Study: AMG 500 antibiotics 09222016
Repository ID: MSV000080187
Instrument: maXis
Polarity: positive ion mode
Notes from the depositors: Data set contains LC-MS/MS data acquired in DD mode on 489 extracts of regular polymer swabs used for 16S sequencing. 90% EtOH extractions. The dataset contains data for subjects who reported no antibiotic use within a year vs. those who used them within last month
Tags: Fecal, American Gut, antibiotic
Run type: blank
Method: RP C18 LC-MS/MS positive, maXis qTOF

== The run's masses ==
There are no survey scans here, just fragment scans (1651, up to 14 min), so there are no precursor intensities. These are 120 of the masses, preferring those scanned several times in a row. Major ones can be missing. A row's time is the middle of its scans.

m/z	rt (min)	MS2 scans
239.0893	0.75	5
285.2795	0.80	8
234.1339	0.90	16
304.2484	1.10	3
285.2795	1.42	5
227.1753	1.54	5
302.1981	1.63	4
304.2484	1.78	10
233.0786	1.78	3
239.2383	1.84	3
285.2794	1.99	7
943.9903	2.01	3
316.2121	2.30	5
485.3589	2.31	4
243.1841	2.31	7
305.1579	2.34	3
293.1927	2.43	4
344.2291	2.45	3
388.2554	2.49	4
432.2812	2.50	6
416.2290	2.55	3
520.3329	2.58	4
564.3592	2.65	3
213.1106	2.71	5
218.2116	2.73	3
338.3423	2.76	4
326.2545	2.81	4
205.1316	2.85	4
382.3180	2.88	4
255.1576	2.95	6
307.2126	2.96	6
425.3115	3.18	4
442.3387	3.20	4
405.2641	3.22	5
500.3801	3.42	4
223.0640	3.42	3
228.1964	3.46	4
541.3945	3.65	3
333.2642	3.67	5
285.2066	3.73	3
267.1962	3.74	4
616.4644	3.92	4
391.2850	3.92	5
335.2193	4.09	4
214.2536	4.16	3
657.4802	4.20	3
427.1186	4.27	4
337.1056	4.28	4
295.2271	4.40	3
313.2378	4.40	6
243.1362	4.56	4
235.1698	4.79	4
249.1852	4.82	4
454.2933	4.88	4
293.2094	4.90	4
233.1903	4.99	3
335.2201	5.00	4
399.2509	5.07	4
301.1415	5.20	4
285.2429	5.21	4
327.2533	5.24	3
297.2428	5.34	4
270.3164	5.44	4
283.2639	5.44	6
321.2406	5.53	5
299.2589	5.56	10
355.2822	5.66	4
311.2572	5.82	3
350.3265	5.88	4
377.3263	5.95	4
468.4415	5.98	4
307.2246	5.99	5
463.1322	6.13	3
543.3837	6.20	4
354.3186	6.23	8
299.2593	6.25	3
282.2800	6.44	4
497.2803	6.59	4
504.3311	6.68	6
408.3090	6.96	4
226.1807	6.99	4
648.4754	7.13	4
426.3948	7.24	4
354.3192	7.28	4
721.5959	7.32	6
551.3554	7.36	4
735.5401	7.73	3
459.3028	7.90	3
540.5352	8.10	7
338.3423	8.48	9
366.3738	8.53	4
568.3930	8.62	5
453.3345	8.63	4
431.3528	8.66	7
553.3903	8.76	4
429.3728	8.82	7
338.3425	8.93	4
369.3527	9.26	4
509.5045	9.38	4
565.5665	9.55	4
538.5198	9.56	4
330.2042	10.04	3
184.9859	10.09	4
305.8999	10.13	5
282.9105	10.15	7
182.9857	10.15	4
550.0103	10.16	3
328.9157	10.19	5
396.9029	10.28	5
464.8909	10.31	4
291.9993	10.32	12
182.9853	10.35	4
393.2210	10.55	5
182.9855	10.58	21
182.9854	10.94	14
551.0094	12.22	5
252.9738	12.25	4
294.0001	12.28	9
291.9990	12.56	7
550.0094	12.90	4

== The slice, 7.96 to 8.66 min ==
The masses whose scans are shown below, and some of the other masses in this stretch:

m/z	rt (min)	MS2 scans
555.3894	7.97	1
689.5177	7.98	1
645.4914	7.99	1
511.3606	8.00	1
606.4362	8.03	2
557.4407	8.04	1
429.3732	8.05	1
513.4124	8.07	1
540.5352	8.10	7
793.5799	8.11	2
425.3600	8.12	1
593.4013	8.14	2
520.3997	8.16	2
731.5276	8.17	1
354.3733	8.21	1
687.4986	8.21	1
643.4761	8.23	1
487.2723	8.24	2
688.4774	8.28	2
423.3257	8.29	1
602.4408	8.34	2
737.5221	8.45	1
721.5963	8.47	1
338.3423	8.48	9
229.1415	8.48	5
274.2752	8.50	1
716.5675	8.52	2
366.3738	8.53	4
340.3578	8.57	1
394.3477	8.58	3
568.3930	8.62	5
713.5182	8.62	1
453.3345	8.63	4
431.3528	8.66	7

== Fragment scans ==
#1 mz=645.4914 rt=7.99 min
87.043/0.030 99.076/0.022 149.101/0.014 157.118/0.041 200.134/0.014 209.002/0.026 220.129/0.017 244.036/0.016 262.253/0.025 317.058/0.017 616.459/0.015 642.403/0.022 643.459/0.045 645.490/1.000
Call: Tentative composition C34H70NaO9+. This ion alone may not settle the call.

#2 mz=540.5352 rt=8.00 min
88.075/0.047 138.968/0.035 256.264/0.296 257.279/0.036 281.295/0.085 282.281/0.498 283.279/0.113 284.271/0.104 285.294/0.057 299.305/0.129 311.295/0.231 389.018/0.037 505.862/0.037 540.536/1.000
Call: Tentative composition C34H70NO3+.

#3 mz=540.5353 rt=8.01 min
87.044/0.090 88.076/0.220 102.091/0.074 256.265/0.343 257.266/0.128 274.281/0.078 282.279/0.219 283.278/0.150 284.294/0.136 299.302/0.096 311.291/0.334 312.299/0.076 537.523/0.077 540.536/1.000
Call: Tentative composition C34H70NO3+.

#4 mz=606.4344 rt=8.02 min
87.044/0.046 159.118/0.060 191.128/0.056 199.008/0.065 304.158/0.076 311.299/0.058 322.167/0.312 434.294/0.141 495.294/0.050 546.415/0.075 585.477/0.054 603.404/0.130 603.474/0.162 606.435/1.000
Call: Neutral losses: C2H4O2 to 546.415. Fragments with one fitting formula: 87.044 C4H7O2+. No confident formula. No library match.

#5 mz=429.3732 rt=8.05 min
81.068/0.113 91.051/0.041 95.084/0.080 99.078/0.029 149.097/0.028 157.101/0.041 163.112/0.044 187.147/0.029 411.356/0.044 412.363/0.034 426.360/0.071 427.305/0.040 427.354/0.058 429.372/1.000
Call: Ion formula C29H49O2+; adduct and structure open. A better scan would help confirm this.

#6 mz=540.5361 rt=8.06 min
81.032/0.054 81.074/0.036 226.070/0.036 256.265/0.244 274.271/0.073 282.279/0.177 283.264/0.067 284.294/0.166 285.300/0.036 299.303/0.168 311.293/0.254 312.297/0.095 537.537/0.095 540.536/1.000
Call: Tentative composition C34H70NO3+.

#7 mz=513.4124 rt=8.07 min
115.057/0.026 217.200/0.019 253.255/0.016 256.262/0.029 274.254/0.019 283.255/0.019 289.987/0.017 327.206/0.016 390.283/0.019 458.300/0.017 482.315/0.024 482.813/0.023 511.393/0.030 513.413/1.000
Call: Tentative composition C28H58NaO6+. This ion alone may not settle the call.

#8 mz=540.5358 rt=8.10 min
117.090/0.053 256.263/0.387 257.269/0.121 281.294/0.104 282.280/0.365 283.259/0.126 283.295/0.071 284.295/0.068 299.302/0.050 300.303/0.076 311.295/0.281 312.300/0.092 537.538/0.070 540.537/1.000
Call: Tentative composition C34H70NO3+.
Peak assignments: 540.537 precursor; 311.295 C20H39O2+; 284.295 C18H38NO+; 282.280 C18H36NO+; 256.263 C16H34NO+

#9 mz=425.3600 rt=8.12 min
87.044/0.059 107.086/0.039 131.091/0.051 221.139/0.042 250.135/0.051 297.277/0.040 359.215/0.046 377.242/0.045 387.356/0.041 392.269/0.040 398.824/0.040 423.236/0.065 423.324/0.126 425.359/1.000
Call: Ion formula C24H50NaO4+; adduct and structure open. This ion alone may not settle the call.

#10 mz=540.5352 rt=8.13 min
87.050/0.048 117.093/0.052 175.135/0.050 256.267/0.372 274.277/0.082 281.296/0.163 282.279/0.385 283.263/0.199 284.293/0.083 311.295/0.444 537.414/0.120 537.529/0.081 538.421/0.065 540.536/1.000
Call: Tentative composition C34H70NO3+.
Peak assignments: 540.536 precursor; 311.295 C20H39O2+; 284.293 C18H38NO+; 283.263 C18H35O2+; 282.279 C18H36NO+

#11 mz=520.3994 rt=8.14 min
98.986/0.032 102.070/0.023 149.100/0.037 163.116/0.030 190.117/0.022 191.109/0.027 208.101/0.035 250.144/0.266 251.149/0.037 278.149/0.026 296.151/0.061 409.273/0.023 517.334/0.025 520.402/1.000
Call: Tentative composition C31H54NO5+.
Peak assignments: 520.402 precursor; 250.144 C14H20NO3+

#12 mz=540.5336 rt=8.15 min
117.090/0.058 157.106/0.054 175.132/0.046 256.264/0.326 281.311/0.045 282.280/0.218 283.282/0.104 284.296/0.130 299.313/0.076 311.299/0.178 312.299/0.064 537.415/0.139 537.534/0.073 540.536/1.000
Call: Tentative composition C34H70NO3+.

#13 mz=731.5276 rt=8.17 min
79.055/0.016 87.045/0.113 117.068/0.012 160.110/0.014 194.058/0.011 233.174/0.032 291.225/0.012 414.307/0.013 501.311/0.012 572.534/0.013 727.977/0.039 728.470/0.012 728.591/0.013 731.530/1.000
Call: Tentative composition C38H76NaO11+. This ion alone may not settle the call.
Peak assignments: 731.530 precursor; 233.174 C12H25O4+; 87.045 C4H7O2+; 79.055 C6H7+

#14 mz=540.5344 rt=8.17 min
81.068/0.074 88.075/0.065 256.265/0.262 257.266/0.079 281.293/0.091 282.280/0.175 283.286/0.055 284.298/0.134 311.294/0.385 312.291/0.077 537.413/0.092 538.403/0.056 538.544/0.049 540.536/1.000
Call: Tentative composition C34H70NO3+.
Peak assignments: 540.536 precursor; 312.291 C19H38NO2+; 311.294 C20H39O2+; 282.280 C18H36NO+; 256.265 C16H34NO+; 88.075 C4H10NO+

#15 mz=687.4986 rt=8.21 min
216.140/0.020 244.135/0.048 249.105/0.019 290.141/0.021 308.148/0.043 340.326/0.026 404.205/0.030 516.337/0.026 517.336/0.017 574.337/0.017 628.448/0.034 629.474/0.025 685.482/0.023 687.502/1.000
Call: Tentative composition C36H72NaO10+. A better scan would help confirm this.

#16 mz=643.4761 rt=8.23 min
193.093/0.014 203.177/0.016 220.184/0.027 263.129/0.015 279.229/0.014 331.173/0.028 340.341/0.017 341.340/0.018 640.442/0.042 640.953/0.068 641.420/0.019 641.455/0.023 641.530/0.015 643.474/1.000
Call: Ion formula C34H68NaO9+; adduct and structure open. A better scan would help confirm this.

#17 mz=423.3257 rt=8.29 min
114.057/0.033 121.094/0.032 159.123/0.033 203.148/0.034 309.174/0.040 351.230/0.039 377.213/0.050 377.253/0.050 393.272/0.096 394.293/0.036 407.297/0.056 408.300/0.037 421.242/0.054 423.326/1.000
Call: Tentative composition C29H43O2+. A better scan would help confirm this.

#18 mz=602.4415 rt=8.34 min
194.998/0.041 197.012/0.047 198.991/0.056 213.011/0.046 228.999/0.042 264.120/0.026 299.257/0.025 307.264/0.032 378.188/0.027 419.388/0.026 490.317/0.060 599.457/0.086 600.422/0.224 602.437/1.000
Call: Tentative composition C36H60NO6+.

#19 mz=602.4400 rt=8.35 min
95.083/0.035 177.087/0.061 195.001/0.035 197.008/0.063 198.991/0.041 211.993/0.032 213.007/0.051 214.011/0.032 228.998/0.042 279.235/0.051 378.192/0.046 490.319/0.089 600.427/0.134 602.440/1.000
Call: Tentative composition C36H60NO6+. A better scan would help confirm this.

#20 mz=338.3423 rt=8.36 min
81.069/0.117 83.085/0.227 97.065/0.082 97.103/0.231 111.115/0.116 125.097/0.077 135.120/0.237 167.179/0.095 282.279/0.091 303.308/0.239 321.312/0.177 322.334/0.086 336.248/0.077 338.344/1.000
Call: Ion formula C22H44NO+; adduct and structure open.

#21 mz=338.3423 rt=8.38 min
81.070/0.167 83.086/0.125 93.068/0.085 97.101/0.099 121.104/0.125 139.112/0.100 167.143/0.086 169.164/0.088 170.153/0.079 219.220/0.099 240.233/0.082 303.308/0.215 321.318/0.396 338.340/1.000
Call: Ion formula C22H44NO+; adduct and structure open.

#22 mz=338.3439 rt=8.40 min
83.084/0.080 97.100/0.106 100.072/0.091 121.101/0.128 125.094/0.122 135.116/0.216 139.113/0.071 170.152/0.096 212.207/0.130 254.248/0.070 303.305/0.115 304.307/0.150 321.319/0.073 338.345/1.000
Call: Fragments with one fitting formula: 121.101 C9H13+. No confident formula. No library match.

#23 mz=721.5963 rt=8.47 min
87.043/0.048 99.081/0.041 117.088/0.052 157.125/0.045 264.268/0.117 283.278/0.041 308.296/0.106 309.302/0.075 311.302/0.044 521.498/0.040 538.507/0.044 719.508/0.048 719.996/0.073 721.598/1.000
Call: Fragments with one fitting formula: 99.081 C6H11O+, 87.043 C4H7O2+. No confident formula. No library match.

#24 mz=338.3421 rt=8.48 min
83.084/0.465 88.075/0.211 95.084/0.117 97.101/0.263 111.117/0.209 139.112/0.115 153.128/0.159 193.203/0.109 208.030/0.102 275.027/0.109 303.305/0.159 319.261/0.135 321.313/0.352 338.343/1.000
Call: Tentatively the lipid FA 22:1 amide (C22H43NO, [M+H]+).

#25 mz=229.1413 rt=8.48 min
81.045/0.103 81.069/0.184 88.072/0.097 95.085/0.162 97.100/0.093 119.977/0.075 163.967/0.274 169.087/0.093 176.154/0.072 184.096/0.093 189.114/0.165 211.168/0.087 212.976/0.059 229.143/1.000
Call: Neutral losses: C5H8O4 to 97.100. Fragments with one fitting formula: 81.069 C6H9+, 81.045 C4H5N2+. No confident formula. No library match.

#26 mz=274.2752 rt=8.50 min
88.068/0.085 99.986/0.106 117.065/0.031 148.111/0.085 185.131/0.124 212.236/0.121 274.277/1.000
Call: No confident formula. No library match.

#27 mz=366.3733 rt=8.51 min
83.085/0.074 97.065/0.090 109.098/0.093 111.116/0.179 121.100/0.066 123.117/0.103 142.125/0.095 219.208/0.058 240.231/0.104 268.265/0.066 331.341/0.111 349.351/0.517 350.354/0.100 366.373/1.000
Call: Tentative composition C24H48NO+.

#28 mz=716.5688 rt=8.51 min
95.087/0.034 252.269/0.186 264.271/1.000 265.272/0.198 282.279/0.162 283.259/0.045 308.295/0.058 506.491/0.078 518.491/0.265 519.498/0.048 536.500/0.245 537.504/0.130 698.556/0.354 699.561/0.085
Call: Ion formula C40H78NO9+; adduct and structure open. Likely class: Sphingolipids.
Peak assignments: 698.556 C40H76NO8+; 537.504 C38H65O+; 536.500 C34H66NO3+; 518.491 C34H64NO2+; 506.491 C33H64NO2+; 308.295 C20H38NO+; 282.279 C18H36NO+; 252.269 C17H34N+

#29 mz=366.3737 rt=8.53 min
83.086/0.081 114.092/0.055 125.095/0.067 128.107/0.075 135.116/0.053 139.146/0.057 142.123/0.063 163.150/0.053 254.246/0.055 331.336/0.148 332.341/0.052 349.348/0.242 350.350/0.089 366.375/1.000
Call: Tentatively the lipid FA 24:1 amide (C24H47NO, [M+H]+).
Peak assignments: 366.375 precursor; 349.348 C24H45O+; 331.336 C24H43+; 142.123 C8H16NO+; 135.116 C10H15+; 128.107 C7H14NO+; 125.095 C8H13O+; 114.092 C6H12NO+; 83.086 C6H11+

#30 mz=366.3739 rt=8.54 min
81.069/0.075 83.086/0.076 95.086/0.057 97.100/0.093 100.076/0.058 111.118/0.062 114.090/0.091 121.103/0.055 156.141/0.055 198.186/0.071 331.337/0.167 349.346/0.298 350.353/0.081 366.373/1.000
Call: Ion C24H48NO+, likely [M+H]+ of C24H47NO; structure open. Likely class: Fatty Acyls.
Peak assignments: 366.373 precursor; 349.346 C24H45O+; 331.337 C24H43+; 198.186 C12H24NO+; 114.090 C6H12NO+; 111.118 C8H15+; 100.076 C5H10NO+; 97.100 C7H13+; 95.086 C7H11+; 83.086 C6H11+; 81.069 C6H9+

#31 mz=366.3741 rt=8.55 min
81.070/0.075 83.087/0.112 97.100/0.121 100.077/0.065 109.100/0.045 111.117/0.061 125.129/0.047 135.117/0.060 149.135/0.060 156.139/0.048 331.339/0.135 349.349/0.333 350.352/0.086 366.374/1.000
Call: Ion formula C24H48NO+; adduct and structure open.

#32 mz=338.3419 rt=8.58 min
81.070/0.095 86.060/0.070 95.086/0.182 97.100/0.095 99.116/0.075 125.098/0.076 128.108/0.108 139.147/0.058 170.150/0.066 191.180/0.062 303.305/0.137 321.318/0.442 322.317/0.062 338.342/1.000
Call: Ion formula C22H44NO+; adduct and structure open.
Peak assignments: 338.342 precursor; 303.305 C22H39+; 128.108 C7H14NO+; 99.116 C7H15+; 97.100 C7H13+; 95.086 C7H11+; 86.060 C4H8NO+; 81.070 C6H9+

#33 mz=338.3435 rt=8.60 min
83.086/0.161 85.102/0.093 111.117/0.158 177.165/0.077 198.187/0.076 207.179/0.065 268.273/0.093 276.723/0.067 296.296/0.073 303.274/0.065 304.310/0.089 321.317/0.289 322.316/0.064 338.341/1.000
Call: Tentative composition C22H44NO+.

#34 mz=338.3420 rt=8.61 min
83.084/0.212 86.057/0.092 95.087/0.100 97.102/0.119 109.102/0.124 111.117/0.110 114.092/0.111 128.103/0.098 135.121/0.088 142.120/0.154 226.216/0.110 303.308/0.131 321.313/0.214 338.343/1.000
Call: Ion formula C22H44NO+; adduct and structure open. A better scan would help confirm this.

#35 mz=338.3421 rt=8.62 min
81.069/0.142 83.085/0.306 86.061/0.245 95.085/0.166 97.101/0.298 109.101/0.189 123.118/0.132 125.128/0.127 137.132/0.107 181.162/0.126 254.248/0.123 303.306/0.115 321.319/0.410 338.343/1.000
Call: Ion formula C22H44NO+; adduct and structure open.

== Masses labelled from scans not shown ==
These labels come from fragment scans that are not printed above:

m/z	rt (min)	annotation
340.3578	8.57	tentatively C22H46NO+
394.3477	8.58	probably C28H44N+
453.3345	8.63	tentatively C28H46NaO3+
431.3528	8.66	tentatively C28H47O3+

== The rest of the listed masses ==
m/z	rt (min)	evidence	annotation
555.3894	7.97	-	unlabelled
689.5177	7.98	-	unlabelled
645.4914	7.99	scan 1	tentatively C34H70NaO9+
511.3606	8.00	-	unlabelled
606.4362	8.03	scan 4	unlabelled
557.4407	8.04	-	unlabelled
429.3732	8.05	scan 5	probably C29H49O2+
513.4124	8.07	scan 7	tentatively C28H58NaO6+
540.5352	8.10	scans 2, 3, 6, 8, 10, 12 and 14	tentatively C34H70NO3+
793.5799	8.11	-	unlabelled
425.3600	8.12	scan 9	probably C24H50NaO4+
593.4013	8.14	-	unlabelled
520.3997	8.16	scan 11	tentatively C31H54NO5+
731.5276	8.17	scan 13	tentatively C38H76NaO11+
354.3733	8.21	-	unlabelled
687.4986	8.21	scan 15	tentatively C36H72NaO10+
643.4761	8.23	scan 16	probably C34H68NaO9+
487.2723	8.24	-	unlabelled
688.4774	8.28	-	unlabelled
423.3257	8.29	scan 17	tentatively C29H43O2+
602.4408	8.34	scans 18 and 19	tentatively C36H60NO6+
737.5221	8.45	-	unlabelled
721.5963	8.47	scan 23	unlabelled
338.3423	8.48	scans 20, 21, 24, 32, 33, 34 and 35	tentatively FA 22:1 amide, C22H43NO [M+H]+, usually a lab contaminant
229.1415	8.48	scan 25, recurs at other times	unlabelled (perhaps background, or a peak's tail)
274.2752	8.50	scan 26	unlabelled
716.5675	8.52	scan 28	C40H78NO9+
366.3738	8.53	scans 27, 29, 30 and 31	tentatively FA 24:1 amide, C24H47NO [M+H]+, usually a lab contaminant
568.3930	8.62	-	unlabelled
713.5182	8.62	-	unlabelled